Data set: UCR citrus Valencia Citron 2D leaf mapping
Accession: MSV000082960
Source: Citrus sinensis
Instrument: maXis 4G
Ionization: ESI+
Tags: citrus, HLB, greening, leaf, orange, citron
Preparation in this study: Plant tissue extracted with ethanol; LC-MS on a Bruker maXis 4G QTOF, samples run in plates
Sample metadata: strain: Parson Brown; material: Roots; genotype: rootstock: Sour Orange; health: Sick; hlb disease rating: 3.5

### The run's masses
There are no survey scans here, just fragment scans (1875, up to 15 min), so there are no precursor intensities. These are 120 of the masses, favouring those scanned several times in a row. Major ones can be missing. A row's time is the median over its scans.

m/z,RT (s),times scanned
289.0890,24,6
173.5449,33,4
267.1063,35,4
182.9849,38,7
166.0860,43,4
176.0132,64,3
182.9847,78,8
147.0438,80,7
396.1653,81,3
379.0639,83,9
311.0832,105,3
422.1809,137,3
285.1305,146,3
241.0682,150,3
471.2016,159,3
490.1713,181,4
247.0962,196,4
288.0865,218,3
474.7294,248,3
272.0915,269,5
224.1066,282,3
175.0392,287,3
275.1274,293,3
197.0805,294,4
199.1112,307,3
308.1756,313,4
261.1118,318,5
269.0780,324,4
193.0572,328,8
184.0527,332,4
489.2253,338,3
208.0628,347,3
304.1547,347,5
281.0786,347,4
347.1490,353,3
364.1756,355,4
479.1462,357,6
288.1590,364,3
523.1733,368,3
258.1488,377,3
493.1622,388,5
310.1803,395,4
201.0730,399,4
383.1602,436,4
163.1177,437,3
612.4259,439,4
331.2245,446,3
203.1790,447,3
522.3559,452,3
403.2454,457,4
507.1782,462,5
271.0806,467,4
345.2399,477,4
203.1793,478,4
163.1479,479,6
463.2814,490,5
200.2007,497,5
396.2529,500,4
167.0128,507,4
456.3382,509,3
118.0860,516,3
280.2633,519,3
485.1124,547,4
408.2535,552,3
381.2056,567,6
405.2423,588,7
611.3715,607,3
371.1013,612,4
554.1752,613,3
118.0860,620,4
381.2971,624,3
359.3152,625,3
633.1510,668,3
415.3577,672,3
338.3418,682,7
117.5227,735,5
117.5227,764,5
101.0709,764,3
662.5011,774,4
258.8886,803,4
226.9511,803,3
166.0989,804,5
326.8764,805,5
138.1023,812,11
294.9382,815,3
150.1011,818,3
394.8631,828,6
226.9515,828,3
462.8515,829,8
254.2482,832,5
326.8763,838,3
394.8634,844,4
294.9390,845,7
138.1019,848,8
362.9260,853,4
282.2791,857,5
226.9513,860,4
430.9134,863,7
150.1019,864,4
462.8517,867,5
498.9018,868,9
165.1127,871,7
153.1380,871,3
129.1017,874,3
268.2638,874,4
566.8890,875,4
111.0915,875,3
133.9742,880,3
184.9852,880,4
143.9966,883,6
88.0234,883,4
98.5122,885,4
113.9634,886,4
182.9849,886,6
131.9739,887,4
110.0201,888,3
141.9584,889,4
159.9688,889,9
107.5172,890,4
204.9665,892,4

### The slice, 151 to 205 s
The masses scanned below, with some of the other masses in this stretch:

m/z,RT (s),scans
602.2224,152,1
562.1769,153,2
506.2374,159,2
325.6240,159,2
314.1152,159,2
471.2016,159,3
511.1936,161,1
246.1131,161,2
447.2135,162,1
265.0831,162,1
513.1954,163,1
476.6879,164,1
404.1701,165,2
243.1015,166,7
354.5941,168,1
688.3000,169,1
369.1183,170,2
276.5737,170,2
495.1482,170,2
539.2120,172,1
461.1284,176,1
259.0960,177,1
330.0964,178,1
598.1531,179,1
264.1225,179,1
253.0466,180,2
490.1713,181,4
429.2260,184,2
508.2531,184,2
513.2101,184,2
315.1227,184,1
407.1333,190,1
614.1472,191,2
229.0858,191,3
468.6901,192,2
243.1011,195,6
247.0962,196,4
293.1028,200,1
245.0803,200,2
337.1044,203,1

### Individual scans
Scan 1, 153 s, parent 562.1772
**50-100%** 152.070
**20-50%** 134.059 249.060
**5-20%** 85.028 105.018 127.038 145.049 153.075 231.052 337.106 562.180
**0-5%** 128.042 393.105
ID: Ion C23H32NO15+, likely [M+H]+ of C23H31NO15; structure open. Estimated probability 0.92.
Annotated peaks: 85.028 = C4H5O2+; 105.018 = C3H5O4+; 127.038 = C6H7O3+; 134.059 = C8H8NO+; 145.049 = C6H9O4+; 152.070 = C8H10NO2+; 249.060 = C9H13O8+; 337.106 = C20H17O5+; 562.180 = C23H32NO15+ precursor

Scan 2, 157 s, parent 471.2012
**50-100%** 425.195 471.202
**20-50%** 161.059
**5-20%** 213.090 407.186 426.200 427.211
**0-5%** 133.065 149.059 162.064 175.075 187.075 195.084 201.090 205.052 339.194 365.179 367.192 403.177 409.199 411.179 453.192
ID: Level 3: C26H30O8 | [M+H]+ | Limonin or isomer | CC1(C)OC2CC(=O)OCC23C1CC(=O)C1(C)C3CCC2(C)C(c3ccoc3)OC(=O)C3OC321.
Annotated peaks: 133.065 = C9H9O+; 149.059 = C9H9O2+; 161.059 = C10H9O2+; 175.075 = C11H11O2+; 187.075 = C12H11O2+; 201.090 = C13H13O2+; 213.090 = C14H13O2+; 339.194 = C22H27O3+; 367.192 = C23H27O4+; 407.186 = C25H27O5+ (loss of CH2O2 + H2O); 409.199 = C25H29O5+ (loss of CH2O3); 411.179 = C24H27O6+ (loss of C2H4O2); 425.195 = C25H29O6+ (loss of CH2O2); 427.211 = C25H31O6+ (loss of CO2); 453.192 = C26H29O7+ (loss of H2O); 471.202 = C26H31O8+ precursor

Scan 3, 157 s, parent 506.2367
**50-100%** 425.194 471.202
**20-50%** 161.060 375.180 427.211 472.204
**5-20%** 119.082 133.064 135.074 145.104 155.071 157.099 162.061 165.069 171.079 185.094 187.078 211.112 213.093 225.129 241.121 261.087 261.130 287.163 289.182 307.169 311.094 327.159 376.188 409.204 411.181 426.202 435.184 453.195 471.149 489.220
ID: Ion C26H36NO9+, likely [M+NH4]+ of C26H32O9; structure open. Estimated probability 0.94.
Annotated peaks: 133.064 = C9H9O+; 155.071 = C8H11O3+; 161.060 = C10H9O2+; 165.069 = C13H9+; 171.079 = C12H11O+; 185.094 = C13H13O+; 211.112 = C15H15O+; 225.129 = C16H17O+; 241.121 = C16H17O2+; 287.163 = C18H23O3+; 307.169 = C21H23O2+; 327.159 = C20H23O4+; 375.180 = C21H27O6+; 409.204 = C25H29O5+; 411.181 = C24H27O6+; 425.194 = C25H29O6+; 427.211 = C25H31O6+ (loss of CH5NO3); 471.202 = C26H31O8+ (loss of H2O + NH3)
Candidates for C26H32O9 [M+NH4]+, with the chance of each: Limonoate A-ring-lactone, CC1(C)OC2CC(=O)OCC23C1CC(=O)C1(C)C3CCC(C)(C(O)c2ccoc2)C12OC2C(=O)O 7%; CC1(C)OC(=O)CC(O)C2(C)C1CC(=O)C1(C)C2C(O)CC2(C)C(c3ccoc3)OC(=O)C3OC321 4%; none of these 89%

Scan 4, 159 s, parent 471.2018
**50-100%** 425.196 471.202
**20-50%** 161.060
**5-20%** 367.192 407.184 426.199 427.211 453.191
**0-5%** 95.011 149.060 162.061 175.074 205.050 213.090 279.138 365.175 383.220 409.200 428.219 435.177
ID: Elutes with scan 3, and the two masses fit one molecule, C26H32O9, as [M+NH4]+ there and [M+H-H2O]+ here. From this scan alone: Level 3: C26H30O8 | [M+H]+ | Limonin or isomer | CC1(C)OC2CC(=O)OCC23C1CC(=O)C1(C)C3CCC2(C)C(c3ccoc3)OC(=O)C3OC321.
Annotated peaks: 149.060 = C9H9O2+; 161.060 = C10H9O2+; 175.074 = C11H11O2+; 205.050 = C11H9O4+; 213.090 = C14H13O2+; 279.138 = C19H19O2+; 365.175 = C23H25O4+; 367.192 = C23H27O4+; 383.220 = C24H31O4+ (loss of C2O4); 407.184 = C25H27O5+ (loss of CH2O2 + H2O); 409.200 = C25H29O5+ (loss of CH2O3); 425.196 = C25H29O6+ (loss of CH2O2); 427.211 = C25H31O6+ (loss of CO2); 435.177 = C26H27O6+ (loss of 2 H2O); 453.191 = C26H29O7+ (loss of H2O); 471.202 = C26H31O8+ precursor

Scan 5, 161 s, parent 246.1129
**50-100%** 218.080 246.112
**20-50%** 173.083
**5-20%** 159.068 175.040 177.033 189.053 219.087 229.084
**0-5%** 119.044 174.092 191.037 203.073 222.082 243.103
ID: Best ion formula, uncertain: C14H16NO3+. Estimated probability 0.84.
Annotated peaks: 174.092 = C11H12NO+ (loss of C3H4O2); 189.053 = C11H9O3+ (loss of C3H7N); 218.080 = C12H12NO3+ (loss of C2H4); 229.084 = C14H13O3+ (loss of NH3); 246.112 = C14H16NO3+ precursor

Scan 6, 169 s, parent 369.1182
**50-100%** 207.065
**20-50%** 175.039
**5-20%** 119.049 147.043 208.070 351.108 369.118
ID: The ion is C17H21O9+. Estimated probability 1.00. Likely class: Cinnamic acids and derivatives.
Annotated peaks: 119.049 = C8H7O+; 147.043 = C9H7O2+; 175.039 = C10H7O3+; 207.065 = C11H11O4+; 351.108 = C17H19O8+ (loss of H2O); 369.118 = C17H21O9+ precursor

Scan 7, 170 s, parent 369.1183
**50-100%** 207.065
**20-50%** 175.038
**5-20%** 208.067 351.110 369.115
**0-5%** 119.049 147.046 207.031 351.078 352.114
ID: The ion is C17H21O9+. Estimated probability 1.00.
Annotated peaks: 119.049 = C8H7O+; 175.038 = C10H7O3+; 207.065 = C11H11O4+; 351.110 = C17H19O8+ (loss of H2O); 369.115 = C17H21O9+ precursor

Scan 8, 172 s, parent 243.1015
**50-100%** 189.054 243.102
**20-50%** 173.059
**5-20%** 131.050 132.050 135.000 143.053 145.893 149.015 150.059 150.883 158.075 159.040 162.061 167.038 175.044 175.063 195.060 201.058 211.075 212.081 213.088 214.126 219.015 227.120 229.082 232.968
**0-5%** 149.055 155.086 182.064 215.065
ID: The ion is C15H15O3+. Estimated probability 0.99.
Annotated peaks: 131.050 = C9H7O+; 155.086 = C12H11+ (loss of C3H4O3); 173.059 = C11H9O2+ (loss of C4H6O); 189.054 = C11H9O3+ (loss of C4H6); 211.075 = C14H11O2+ (loss of CH4O); 243.102 = C15H15O3+ precursor

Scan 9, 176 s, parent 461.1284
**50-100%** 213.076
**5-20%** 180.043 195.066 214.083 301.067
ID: Ion C19H25O13+, likely [M+H]+ of C19H24O13; structure open. Estimated probability 0.94. Likely class: Organooxygen compounds.
Annotated peaks: 195.066 = C10H11O4+; 213.076 = C10H13O5+

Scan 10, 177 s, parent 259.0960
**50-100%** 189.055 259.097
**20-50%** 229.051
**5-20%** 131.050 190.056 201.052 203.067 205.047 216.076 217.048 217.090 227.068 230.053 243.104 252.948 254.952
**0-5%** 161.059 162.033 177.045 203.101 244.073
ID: Ion C15H15O4+, likely [M+H]+ of C15H14O4; structure open. Estimated probability 0.91. Likely class: Coumarins and derivatives.
Annotated peaks: 131.050 = C9H7O+; 161.059 = C10H9O2+ (loss of C5H6O2); 189.055 = C11H9O3+ (loss of C4H6O); 217.048 = C12H9O4+ (loss of C3H6); 227.068 = C14H11O3+ (loss of CH4O); 229.051 = C13H9O4+ (loss of C2H6); 259.097 = C15H15O4+ precursor

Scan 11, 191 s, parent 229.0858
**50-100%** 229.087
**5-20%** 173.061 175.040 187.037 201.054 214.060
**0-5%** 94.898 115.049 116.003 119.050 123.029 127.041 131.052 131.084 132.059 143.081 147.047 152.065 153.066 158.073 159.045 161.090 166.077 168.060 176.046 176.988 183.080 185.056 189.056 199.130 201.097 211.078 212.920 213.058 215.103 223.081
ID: The ion is C14H13O3+. Estimated probability 1.00.
Annotated peaks: 119.050 = C8H7O+; 131.084 = C10H11+ (loss of C4H2O3); 173.061 = C11H9O2+ (loss of C3H4O); 175.040 = C10H7O3+ (loss of C4H6); 183.080 = C13H11O+ (loss of CH2O2); 187.037 = C11H7O3+ (loss of C3H6); 189.056 = C11H9O3+ (loss of C3H4); 201.054 = C12H9O3+ (loss of C2H4); 229.087 = C14H13O3+ precursor
Candidates for C14H12O3 [M+H]+, with the chance of each: angenomalin, C=C(C)C1Cc2c(ccc3ccc(=O)oc23)O1 15%; 2-prop-1-en-2-yl-2,3-dihydrofuro[2,3-g]chromen-6-one, C=C(C)C1Cc2cc3oc(=O)ccc3cc2O1 7%; none of these 78%

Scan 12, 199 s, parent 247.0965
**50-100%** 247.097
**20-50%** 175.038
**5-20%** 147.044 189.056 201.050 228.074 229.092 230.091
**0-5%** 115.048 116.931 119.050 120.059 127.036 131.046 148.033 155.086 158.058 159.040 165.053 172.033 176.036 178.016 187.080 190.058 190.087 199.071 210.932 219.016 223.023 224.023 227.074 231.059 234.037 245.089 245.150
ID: Ion C14H15O4+, likely [M+H]+ of C14H14O4; structure open. Estimated probability 0.81.
Annotated peaks: 119.050 = C8H7O+; 147.044 = C9H7O2+; 155.086 = C12H11+ (loss of C2H4O4); 175.038 = C10H7O3+ (loss of C4H8O); 189.056 = C11H9O3+ (loss of C3H6O); 247.097 = C14H15O4+ precursor
Candidates for C14H14O4 [M+H]+, with the chance of each: CC1(C)Oc2ccc3ccc(=O)oc3c2CC1O 14%; 7-hydroxy-8-(4-hydroxy-3-methylbut-2-enyl)chromen-2-one, CC(=CCc1c(O)ccc2ccc(=O)oc12)CO 9%; columbianetin, CC(C)(O)C1Cc2c(ccc3ccc(=O)oc23)O1 4%; none of these 73%

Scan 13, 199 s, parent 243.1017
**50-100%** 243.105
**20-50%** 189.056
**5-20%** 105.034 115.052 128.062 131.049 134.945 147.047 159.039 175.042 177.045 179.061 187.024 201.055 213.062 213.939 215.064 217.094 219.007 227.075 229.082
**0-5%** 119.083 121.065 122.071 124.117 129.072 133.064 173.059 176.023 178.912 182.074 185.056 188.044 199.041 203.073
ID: Mass differences fit C3H6 to 201.055. Ranked ion formulas (unconfirmed): C15H15O3+, score 0.39. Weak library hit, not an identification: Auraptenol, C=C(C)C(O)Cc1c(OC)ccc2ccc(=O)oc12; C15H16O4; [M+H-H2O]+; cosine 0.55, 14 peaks.

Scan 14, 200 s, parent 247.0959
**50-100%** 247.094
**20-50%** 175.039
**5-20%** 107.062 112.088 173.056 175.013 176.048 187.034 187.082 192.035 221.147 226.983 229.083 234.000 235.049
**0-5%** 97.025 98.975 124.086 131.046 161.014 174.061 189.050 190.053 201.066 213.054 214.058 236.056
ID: Best ion formula, uncertain: C14H15O4+.

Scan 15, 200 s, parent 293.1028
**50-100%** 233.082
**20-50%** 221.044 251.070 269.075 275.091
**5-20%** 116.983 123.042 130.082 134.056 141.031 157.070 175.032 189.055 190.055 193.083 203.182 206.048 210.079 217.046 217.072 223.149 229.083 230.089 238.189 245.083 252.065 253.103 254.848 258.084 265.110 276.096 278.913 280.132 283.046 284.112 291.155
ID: Ion C15H17O6+, likely [M+H]+ of C15H16O6; structure open. This scan alone may not settle the call. Estimated probability 0.76.
Annotated peaks: 116.983 = C3HO5+; 189.055 = C11H9O3+; 217.072 = C9H13O6+ (loss of C6H4); 221.044 = C11H9O5+ (loss of C4H8O); 233.082 = C13H13O4+ (loss of C2H4O2); 245.083 = C14H13O4+ (loss of CH4O2); 275.091 = C15H15O5+ (loss of H2O)
Candidates for C15H16O6 [M+H]+, with the chance of each: Grandmarin, COc1cc2c(c3oc(=O)ccc13)C(O)C(O)C(C)(C)O2 10%; CC(C)(O)C1Cc2c(cc3cc(CO)oc(=O)c3c2O)O1 4%; none of these 86%

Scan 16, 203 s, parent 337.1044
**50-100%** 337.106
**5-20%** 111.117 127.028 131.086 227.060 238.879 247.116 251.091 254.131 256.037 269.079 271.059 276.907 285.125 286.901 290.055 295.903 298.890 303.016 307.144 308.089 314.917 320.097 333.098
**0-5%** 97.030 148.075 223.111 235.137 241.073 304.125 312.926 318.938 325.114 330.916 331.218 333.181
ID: Best ion formula, uncertain: C20H17O5+. This scan alone may not settle the call.

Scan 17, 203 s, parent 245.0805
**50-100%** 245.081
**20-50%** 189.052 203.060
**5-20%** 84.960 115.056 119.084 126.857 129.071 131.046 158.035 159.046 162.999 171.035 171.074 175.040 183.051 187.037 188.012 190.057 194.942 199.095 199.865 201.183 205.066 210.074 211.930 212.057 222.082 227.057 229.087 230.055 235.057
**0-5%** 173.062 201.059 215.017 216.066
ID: The ion is C14H13O4+. This scan alone may not settle the call.

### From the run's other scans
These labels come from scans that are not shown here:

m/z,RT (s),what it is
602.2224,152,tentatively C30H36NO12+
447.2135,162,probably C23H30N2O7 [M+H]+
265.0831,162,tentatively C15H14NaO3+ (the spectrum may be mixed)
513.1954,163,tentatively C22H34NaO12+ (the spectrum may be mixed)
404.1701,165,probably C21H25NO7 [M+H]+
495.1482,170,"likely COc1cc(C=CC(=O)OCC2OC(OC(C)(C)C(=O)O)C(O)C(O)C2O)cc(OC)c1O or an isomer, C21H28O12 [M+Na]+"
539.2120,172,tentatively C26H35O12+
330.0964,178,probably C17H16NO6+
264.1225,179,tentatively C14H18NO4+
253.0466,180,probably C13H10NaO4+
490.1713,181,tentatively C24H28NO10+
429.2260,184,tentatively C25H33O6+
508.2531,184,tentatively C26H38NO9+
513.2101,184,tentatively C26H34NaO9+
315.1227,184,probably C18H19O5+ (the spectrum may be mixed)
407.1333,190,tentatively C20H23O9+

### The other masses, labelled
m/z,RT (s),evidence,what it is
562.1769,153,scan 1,probably C23H31NO15 [M+H]+
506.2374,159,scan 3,probably C26H32O9 [M+NH4]+
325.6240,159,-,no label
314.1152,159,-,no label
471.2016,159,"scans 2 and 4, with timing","tentatively Limonin or an isomer, C26H30O8 [M+H]+, though it may just be [M+H-H2O]+ of the molecule that gives 506.2374 (C26H32O9)"
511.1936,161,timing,probably [M+Na]+ of the molecule that gives 506.2374 (C26H32O9)
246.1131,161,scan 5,tentatively C14H16NO3+
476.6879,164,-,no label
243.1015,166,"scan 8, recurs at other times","C15H15O3+ (perhaps background, or a peak's tail)"
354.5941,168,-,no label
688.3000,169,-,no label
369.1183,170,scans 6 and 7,C17H21O9+
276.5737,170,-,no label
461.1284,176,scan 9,probably C19H24O13 [M+H]+
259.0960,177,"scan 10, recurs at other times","probably C15H14O4 [M+H]+ (perhaps background, or a peak's tail)"
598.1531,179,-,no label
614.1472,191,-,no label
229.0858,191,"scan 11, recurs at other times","C14H13O3+ (perhaps background, or a peak's tail)"
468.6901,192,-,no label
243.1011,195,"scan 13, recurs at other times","no label (perhaps background, or a peak's tail)"
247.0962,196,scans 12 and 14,probably C14H14O4 [M+H]+
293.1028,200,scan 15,probably C15H16O6 [M+H]+
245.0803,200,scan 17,probably C14H13O4+
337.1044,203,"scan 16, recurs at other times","tentatively C20H17O5+ (perhaps background, or a peak's tail)"

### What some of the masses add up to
- At 159 s, 2 masses probably come from one molecule, C26H32O9: 506.2374 [M+NH4]+ and 511.1936 [M+Na]+.